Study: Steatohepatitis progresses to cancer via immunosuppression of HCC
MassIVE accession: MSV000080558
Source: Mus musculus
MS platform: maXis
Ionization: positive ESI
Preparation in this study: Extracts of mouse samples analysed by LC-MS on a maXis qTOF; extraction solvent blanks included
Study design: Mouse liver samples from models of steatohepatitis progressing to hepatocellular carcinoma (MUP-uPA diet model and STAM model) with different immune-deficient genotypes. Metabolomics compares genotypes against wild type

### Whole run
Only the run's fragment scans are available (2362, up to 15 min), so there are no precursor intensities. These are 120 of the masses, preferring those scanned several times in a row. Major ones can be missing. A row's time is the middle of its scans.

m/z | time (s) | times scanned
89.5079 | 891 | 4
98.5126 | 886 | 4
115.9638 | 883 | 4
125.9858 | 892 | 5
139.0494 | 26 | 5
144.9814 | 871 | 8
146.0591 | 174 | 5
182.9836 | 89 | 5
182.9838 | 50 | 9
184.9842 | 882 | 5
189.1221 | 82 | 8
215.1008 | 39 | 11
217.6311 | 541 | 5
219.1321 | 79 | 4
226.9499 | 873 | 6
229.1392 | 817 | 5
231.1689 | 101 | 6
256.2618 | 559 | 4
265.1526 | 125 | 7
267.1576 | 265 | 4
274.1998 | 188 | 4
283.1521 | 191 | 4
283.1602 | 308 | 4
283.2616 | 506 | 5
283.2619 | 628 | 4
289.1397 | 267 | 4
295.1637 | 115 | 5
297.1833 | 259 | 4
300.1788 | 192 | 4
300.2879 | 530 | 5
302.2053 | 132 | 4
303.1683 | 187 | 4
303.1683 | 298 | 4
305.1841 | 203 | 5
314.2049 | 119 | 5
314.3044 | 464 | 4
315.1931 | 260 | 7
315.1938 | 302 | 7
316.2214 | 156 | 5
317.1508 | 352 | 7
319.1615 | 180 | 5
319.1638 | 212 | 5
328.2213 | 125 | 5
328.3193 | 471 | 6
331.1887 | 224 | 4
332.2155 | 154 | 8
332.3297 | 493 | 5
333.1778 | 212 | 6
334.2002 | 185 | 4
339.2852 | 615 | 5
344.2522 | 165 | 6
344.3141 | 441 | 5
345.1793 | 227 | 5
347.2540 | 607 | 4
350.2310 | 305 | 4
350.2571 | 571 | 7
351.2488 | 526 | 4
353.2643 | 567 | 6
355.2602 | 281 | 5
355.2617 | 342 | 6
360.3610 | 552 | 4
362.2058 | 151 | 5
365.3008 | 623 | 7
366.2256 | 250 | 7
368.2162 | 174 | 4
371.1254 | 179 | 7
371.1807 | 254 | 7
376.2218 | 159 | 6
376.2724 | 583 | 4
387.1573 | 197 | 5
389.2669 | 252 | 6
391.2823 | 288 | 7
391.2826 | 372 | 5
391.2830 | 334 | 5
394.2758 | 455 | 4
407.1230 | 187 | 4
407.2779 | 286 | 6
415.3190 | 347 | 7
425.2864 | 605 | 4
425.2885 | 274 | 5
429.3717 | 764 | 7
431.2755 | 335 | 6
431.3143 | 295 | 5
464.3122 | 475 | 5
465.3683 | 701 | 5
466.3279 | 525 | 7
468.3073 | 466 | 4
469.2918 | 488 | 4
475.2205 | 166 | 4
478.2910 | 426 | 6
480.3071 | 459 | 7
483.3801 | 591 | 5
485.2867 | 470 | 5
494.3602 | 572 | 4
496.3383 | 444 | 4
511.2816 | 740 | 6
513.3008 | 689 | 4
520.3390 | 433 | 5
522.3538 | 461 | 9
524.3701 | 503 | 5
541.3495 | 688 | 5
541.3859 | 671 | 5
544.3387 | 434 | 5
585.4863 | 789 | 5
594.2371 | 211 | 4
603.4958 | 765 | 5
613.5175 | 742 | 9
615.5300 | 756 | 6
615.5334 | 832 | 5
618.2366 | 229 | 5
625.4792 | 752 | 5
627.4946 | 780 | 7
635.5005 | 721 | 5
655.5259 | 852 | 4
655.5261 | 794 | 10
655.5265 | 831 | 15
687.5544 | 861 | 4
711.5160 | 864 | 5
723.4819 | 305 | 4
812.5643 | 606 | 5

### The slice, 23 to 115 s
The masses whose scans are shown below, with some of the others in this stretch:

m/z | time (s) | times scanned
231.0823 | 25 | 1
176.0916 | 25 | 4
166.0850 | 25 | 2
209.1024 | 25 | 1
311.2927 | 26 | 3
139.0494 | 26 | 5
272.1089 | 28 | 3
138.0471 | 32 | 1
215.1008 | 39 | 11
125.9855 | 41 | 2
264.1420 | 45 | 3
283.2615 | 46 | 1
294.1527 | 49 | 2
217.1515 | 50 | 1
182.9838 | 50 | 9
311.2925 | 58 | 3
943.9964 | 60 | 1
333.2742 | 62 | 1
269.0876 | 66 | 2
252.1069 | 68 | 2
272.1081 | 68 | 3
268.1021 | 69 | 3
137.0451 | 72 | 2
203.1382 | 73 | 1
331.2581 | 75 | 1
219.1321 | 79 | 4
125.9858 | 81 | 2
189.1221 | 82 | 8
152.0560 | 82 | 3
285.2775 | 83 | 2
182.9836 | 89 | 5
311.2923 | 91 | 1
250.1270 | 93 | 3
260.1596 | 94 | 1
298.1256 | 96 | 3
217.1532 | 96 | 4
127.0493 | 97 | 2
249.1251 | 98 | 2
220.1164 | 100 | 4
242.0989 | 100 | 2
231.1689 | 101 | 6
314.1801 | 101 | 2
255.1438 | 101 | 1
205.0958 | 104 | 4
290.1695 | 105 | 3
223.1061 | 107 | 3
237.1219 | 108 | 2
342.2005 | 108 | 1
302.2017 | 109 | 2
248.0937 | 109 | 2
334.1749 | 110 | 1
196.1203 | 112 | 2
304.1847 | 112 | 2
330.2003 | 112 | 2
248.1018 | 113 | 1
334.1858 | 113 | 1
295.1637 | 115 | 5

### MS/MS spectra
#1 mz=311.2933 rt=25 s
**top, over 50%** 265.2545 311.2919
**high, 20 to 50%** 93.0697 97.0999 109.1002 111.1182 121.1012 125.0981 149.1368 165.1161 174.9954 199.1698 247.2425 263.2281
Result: Low-mass fragments fit 111.1182 C8H15+, 97.0999 C7H13+.

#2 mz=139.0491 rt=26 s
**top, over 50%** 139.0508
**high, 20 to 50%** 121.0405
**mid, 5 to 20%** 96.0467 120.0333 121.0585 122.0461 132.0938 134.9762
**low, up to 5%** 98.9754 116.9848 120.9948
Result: Ion formula C6H7N2O2+; adduct and structure open.

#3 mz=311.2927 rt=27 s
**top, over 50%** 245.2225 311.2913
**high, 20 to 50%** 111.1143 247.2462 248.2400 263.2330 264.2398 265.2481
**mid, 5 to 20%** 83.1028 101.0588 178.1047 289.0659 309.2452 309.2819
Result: Ion formula C20H39O2+; adduct and structure open. A better scan would help confirm this. Much of the strong signal is not assigned to this ion.

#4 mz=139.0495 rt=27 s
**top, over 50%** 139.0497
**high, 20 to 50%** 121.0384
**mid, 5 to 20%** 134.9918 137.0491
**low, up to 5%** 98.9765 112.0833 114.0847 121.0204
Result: Ion formula C6H7N2O2+; adduct and structure open. A better scan would help confirm this.

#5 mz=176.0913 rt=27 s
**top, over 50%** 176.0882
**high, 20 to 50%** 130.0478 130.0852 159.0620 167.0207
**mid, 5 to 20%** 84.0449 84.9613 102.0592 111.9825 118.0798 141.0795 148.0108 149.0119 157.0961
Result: Neutral losses: CH2O2 to 130.0852. Low-mass fragments fit 84.0449 C4H6NO+. Commonly read as 84.0449 (glutamate or glutamine fragment), though other structures fit.

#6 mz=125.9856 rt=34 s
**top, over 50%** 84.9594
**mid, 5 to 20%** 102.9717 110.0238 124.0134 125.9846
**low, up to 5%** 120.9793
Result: Reads as calcium adduct ion (CaC3H4NO2+). A better scan would help confirm this. Estimated probability 0.86.

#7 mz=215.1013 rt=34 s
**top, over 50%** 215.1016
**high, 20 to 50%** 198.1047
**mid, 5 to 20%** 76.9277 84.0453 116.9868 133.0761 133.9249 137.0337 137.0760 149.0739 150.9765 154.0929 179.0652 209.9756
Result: Tentative composition C9H15N2O4+. A better scan would help confirm this.

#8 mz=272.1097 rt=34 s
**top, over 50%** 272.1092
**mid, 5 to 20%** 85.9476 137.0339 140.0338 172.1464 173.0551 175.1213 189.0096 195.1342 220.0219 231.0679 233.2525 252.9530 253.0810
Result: Ion formula C10H19NNaO6+; adduct and structure open. This ion alone may not settle the call.

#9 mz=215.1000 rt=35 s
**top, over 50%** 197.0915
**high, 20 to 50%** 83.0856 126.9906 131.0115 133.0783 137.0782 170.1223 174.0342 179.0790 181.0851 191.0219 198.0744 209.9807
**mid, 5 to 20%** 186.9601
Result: Neutral losses: NH3 to 198.0744, 2 H2O to 179.0790.

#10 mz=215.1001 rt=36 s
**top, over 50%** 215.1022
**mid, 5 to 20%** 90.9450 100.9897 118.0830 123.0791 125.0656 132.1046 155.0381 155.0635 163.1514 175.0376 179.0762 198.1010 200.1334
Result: Tentative composition C9H15N2O4+. A better scan would help confirm this.

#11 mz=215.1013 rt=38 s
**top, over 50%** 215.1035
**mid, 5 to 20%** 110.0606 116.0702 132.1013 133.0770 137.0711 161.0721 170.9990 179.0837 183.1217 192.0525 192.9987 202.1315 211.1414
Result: Tentative composition C9H15N2O4+. A better scan would help confirm this.

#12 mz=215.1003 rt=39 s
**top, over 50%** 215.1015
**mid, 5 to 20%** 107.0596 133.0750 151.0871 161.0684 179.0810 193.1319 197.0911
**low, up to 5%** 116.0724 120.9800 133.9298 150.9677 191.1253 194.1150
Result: Tentative composition C9H15N2O4+. A better scan would help confirm this.

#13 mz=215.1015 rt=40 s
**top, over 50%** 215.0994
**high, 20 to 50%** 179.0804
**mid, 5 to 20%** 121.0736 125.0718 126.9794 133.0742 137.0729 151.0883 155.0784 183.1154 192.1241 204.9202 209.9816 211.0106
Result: Neutral losses: 2 H2O to 179.0804.

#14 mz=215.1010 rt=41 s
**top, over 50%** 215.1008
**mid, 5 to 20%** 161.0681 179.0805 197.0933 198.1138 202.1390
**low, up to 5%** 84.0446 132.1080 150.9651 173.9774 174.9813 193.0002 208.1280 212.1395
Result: Tentative composition C9H15N2O4+. A better scan would help confirm this.

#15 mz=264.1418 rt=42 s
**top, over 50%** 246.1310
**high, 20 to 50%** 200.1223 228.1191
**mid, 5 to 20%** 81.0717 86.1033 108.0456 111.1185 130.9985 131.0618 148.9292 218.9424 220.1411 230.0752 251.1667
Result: Ion formula C11H22NO6+; adduct and structure open. A better scan would help confirm this. Estimated probability 0.92.
Peaks:
108.0456 C6H6NO+
130.9985 C4H3O5+
246.1310 C11H20NO5+

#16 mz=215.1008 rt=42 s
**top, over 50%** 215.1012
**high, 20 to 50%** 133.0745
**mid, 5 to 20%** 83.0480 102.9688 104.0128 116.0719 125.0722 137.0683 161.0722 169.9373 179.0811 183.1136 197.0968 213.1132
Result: Tentative composition C9H15N2O4+. A better scan would help confirm this. Estimated probability 0.74.
Peaks:
83.0480 C5H7O+
116.0719 C5H10NO2+
125.0722 C6H9N2O+
133.0745 C8H9N2+
161.0722 C9H9N2O+
179.0811 C9H11N2O2+
215.1012 C9H15N2O4+ (precursor)

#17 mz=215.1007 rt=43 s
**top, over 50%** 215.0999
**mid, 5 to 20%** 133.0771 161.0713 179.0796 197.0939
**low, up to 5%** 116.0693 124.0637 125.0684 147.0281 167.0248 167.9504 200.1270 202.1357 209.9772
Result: Tentative composition C9H15N2O4+. A better scan would help confirm this.

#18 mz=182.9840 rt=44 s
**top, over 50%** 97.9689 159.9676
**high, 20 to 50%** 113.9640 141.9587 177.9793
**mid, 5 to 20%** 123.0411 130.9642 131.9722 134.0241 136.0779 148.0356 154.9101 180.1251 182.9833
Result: Reads as inorganic or metal-containing ion. Estimated probability 0.80.

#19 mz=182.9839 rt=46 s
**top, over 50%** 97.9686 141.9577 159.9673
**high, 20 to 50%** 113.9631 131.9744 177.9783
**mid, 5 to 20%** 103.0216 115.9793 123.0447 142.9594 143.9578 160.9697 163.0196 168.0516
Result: Reads as inorganic or metal-containing ion. Estimated probability 0.80.

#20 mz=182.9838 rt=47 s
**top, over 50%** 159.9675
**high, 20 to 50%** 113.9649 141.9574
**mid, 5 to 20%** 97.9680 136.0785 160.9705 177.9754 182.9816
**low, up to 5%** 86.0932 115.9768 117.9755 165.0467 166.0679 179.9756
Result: Reads as inorganic or metal-containing ion. Estimated probability 0.80.

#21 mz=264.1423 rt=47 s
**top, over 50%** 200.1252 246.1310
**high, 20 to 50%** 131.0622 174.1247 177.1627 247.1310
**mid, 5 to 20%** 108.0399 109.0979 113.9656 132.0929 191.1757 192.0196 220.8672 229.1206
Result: Tentative composition C11H22NO6+. A better scan would help confirm this.

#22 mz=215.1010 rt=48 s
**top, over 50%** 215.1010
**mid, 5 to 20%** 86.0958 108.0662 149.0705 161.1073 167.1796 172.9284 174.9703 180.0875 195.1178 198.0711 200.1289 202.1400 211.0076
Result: Tentative composition C9H15N2O4+. A better scan would help confirm this.

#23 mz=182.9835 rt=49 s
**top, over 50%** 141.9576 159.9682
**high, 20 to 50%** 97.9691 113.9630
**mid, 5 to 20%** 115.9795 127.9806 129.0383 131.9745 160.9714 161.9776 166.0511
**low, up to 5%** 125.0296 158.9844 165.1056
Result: Reads as inorganic or metal-containing ion. Estimated probability 0.80.

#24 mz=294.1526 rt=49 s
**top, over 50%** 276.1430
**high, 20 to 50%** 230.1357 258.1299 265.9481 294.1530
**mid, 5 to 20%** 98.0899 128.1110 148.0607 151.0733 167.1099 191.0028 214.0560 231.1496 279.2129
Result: Ion formula C12H24NO7+; adduct and structure open. A better scan would help confirm this.

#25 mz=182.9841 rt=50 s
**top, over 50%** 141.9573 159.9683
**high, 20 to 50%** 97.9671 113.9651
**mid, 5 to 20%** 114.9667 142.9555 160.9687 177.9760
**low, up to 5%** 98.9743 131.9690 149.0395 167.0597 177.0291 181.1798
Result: Reads as inorganic or metal-containing ion. Estimated probability 0.80.

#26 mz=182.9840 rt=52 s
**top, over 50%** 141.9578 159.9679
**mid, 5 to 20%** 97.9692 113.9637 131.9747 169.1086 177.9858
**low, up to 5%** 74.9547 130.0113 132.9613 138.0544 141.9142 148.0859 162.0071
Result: Reads as inorganic or metal-containing ion. Estimated probability 0.80.

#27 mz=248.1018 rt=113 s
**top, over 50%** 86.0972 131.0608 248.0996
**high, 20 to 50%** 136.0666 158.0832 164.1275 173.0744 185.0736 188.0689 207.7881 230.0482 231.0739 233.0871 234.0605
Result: Neutral losses: NH3 to 231.0739. Candidate ion formulas, none certain: C12H14N3O3+ 0.75. If right, neutral C12H13N3O3, [M+H]+. Under C12H14N3O3+: fragments: 231.0739 C12H11N2O3+, 188.0689 C11H10NO2+, 131.0608 C8H7N2+.

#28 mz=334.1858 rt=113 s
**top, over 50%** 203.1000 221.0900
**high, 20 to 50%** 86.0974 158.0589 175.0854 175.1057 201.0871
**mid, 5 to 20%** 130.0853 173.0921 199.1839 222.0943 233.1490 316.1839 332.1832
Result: Low-mass fragments fit 86.0974 C5H12N+. Commonly read as 86.0974 (leucine or isoleucine immonium), though other structures fit.

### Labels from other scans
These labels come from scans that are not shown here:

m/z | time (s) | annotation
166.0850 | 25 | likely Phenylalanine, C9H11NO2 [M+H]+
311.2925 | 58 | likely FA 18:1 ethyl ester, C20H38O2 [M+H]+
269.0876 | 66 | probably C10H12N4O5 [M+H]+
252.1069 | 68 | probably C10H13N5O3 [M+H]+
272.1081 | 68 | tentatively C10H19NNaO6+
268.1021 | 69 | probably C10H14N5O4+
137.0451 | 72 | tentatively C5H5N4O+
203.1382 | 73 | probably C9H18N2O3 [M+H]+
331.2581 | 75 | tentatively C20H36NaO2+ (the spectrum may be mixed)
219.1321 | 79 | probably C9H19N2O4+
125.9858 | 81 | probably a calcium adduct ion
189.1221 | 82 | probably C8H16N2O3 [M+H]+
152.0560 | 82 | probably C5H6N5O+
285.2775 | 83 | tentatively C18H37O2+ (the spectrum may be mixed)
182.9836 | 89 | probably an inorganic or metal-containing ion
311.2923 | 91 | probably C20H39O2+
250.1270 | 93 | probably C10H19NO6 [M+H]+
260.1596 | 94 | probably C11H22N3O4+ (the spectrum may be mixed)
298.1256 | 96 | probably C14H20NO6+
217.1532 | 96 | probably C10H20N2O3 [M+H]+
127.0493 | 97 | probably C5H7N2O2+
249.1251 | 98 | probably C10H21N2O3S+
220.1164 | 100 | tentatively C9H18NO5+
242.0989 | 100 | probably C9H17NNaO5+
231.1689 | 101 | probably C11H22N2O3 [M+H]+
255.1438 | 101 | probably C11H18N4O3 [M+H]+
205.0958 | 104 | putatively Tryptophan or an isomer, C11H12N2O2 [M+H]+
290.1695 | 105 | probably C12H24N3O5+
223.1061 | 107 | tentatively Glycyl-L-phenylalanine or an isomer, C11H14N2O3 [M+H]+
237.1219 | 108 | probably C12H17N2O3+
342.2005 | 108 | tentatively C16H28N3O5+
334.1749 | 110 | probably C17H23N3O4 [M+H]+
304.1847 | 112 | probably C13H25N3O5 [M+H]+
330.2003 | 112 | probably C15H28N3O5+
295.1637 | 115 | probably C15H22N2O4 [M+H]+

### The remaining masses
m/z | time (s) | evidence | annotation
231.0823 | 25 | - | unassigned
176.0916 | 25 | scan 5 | unassigned
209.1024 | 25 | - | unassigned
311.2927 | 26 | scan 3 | probably C20H39O2+ (the spectrum may be mixed)
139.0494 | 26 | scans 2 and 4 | probably C6H7N2O2+
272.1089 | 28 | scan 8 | probably C10H19NNaO6+
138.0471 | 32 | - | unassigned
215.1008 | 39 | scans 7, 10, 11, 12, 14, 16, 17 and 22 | tentatively C9H15N2O4+
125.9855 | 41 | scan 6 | probably a calcium adduct ion
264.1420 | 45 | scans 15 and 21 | probably C11H22NO6+
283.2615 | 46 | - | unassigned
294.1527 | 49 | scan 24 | probably C12H24NO7+
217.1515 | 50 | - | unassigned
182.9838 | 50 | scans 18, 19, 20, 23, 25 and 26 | probably an inorganic or metal-containing ion
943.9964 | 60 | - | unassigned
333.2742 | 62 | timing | probably [M+Na]+ of the molecule that gives 311.2925 (likely FA 18:1 ethyl ester)
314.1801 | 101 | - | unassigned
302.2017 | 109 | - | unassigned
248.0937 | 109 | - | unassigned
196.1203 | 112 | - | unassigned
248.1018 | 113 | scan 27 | unassigned
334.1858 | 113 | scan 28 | unassigned

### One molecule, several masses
- At 58 s, 2 masses probably come from one molecule, likely FA 18:1 ethyl ester (C20H38O2): 311.2925 [M+H]+ and 333.2742 [M+Na]+.